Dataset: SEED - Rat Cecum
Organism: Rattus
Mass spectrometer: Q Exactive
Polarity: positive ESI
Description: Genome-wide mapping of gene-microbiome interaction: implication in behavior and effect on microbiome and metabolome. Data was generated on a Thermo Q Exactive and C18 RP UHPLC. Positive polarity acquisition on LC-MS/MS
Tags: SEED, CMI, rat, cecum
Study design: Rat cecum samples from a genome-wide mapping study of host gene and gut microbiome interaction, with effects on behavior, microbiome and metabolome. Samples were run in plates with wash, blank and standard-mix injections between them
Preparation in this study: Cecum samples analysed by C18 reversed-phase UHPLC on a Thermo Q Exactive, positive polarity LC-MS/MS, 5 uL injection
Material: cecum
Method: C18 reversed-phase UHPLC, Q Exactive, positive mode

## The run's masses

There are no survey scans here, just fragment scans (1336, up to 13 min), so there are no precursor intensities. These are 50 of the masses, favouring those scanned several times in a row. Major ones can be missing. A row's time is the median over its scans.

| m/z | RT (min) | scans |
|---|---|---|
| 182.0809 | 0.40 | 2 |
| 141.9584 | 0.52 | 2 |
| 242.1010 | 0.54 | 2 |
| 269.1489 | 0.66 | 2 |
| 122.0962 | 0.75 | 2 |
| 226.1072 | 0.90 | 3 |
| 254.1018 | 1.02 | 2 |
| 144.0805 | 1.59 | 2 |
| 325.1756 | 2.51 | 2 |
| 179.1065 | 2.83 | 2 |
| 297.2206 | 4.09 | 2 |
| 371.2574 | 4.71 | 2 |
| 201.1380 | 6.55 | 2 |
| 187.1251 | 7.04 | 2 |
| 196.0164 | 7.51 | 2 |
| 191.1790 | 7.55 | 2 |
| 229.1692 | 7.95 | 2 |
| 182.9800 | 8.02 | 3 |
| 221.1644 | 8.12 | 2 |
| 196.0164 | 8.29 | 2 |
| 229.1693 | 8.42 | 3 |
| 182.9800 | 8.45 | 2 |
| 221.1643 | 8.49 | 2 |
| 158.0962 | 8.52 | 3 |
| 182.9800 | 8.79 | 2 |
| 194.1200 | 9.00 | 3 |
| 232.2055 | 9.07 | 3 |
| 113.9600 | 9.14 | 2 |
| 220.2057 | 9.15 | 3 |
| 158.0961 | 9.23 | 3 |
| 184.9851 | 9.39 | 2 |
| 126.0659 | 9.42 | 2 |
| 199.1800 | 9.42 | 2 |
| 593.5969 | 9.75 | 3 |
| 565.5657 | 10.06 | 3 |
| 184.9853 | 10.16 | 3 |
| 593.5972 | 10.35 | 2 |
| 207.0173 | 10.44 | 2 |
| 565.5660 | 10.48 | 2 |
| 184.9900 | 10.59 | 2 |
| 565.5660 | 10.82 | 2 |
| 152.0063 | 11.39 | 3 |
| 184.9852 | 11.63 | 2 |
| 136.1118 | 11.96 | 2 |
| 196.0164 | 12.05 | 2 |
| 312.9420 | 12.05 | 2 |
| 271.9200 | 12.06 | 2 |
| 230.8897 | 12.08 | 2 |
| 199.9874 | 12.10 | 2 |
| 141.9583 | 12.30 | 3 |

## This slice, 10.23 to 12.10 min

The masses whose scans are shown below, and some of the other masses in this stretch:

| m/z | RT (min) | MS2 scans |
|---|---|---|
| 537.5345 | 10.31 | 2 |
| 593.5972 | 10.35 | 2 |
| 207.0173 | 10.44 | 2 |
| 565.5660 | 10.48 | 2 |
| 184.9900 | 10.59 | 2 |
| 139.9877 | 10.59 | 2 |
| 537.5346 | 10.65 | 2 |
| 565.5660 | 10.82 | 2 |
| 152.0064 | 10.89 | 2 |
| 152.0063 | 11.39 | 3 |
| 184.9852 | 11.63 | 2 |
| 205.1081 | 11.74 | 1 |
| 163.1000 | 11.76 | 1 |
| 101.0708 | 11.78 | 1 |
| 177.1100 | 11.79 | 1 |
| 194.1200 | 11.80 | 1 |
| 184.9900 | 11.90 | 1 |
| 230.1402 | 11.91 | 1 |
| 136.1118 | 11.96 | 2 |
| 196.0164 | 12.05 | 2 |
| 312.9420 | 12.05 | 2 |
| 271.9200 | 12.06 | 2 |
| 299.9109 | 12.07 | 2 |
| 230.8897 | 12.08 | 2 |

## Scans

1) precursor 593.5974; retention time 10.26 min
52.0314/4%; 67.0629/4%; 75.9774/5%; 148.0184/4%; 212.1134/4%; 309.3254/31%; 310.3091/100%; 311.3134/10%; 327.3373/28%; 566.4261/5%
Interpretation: Likely CCCCCCCCCCCCCCCCCC(=O)NCCNC(=O)CCCCCCCCCCCCCCCCC or a close isomer (C38H76N2O2, [M+H]+). Confidence 0.75. Class: Fatty Acyls.
Fragment ions:
  309.3254 = C20H41N2+
  310.3091 = C20H40NO+
  327.3373 = C20H43N2O+

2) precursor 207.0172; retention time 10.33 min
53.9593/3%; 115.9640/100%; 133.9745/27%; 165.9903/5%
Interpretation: Reads as inorganic or metal-containing ion. A better scan would help confirm this. Confidence 0.78.

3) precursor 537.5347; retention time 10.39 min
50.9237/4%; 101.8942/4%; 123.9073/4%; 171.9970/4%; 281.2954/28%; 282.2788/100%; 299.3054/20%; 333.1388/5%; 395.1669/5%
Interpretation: Likely N-[2-(hexadecanoylamino)ethyl]hexadecanamide, CCCCCCCCCCCCCCCC(=O)NCCNC(=O)CCCCCCCCCCCCCCC or a close isomer (C34H68N2O2, [M+H]+). Confidence 0.72. Class: Fatty Acyls.
Fragment ions:
  281.2954 = C18H37N2+
  282.2788 = C18H36NO+
  299.3054 = C18H39N2O+

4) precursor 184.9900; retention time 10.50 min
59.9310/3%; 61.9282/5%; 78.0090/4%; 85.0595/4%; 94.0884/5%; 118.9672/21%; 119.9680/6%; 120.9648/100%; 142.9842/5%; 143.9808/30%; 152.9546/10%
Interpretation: Reads as inorganic or metal-containing ion. Confidence 0.80.

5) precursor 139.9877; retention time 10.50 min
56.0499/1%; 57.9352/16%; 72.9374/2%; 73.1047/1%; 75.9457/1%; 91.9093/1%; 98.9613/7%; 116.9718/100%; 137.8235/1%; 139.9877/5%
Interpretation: Reads as inorganic or metal-containing ion. Confidence 0.80.

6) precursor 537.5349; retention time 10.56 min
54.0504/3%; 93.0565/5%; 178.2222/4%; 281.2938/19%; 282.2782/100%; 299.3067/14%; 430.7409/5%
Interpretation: Likely N-[2-(hexadecanoylamino)ethyl]hexadecanamide, CCCCCCCCCCCCCCCC(=O)NCCNC(=O)CCCCCCCCCCCCCCC or a close isomer (C34H68N2O2, [M+H]+). Confidence 0.72. Class: Fatty Acyls.
Fragment ions:
  281.2938 = C18H37N2+
  282.2782 = C18H36NO+

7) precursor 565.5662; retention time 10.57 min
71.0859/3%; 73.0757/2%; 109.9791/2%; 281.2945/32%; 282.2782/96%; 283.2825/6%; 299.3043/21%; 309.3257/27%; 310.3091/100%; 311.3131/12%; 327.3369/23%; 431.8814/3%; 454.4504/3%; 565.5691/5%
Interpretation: Likely N-[2-(hexadecanoylamino)ethyl]octadecanamide, CCCCCCCCCCCCCCCCCC(=O)NCCNC(=O)CCCCCCCCCCCCCCC or a close isomer (C36H72N2O2, [M+H]+). Confidence 0.73. Class: Fatty Acyls.
Fragment ions:
  281.2945 = C18H37N2+
  282.2782 = C18H36NO+
  299.3043 = C18H39N2O+
  309.3257 = C20H41N2+
  310.3091 = C20H40NO+
  327.3369 = C20H43N2O+
  565.5691 = C36H73N2O2+ (precursor)

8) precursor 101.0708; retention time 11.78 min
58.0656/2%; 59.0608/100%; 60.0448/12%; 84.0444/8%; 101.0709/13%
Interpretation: C4H9N2O+; most likely C4H8N2O as [M+H]+. No structure assigned. Confidence 0.82. Class: Carboxylic acids and derivatives.
Chance of each structure for C4H8N2O [M+H]+:
  20% N-(1-aminoethylidene)acetamide, CC(=O)N=C(C)N
  5% N-(methyliminomethyl)acetamide, CN=CNC(C)=O
  75% not listed
Fragment ions:
  59.0608 = C2H7N2+ loss of C2H2O
  60.0448 = C2H6NO+ loss of C2H3N
  84.0444 = C4H6NO+ loss of NH3
  101.0709 = C4H9N2O+ (precursor)

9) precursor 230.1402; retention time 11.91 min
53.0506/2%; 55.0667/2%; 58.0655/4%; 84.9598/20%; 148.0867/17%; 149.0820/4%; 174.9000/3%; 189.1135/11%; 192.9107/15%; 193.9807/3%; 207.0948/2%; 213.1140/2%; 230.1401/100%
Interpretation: Ion formula probably C12H16N5+.

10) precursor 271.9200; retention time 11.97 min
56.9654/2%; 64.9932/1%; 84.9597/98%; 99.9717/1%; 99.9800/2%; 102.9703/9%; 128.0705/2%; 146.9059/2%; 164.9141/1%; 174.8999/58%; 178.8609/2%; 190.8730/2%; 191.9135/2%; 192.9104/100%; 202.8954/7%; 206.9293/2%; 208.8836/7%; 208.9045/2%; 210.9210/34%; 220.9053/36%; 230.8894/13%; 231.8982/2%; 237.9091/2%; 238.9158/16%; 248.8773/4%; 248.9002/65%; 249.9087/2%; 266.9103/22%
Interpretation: Reads as inorganic or metal-containing ion. Confidence 0.80.

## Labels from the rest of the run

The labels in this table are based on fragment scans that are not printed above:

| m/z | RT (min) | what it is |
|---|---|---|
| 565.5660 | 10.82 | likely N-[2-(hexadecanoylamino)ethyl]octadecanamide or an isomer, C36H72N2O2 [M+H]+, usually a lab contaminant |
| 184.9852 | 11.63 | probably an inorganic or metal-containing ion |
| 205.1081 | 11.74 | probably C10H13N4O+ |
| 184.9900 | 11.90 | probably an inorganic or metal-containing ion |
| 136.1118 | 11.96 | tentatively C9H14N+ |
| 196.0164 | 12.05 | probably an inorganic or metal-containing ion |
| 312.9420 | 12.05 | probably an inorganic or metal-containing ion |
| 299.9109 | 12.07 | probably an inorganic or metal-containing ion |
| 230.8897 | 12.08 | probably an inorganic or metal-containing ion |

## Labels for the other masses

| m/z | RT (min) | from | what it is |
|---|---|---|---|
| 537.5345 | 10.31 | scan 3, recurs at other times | likely N-[2-(hexadecanoylamino)ethyl]hexadecanamide or an isomer, C34H68N2O2 [M+H]+, usually a lab contaminant (perhaps background, or a peak's tail) |
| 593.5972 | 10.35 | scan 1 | likely CCCCCCCCCCCCCCCCCC(=O)NCCNC(=O)CCCCCCCCCCCCCCCCC or an isomer, C38H76N2O2 [M+H]+, usually a lab contaminant |
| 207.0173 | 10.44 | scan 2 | probably an inorganic or metal-containing ion |
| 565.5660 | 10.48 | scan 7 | likely N-[2-(hexadecanoylamino)ethyl]octadecanamide or an isomer, C36H72N2O2 [M+H]+, usually a lab contaminant |
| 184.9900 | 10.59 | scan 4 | probably an inorganic or metal-containing ion |
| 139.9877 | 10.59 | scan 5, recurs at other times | probably an inorganic or metal-containing ion (perhaps background, or a peak's tail) |
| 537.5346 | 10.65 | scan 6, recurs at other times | likely N-[2-(hexadecanoylamino)ethyl]hexadecanamide or an isomer, C34H68N2O2 [M+H]+, usually a lab contaminant (perhaps background, or a peak's tail) |
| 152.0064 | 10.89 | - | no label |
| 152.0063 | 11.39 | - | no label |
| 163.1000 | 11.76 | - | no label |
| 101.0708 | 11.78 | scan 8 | probably C4H8N2O [M+H]+ |
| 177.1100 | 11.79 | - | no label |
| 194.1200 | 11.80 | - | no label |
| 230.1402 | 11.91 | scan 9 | tentatively C12H16N5+ |
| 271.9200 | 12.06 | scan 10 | probably an inorganic or metal-containing ion |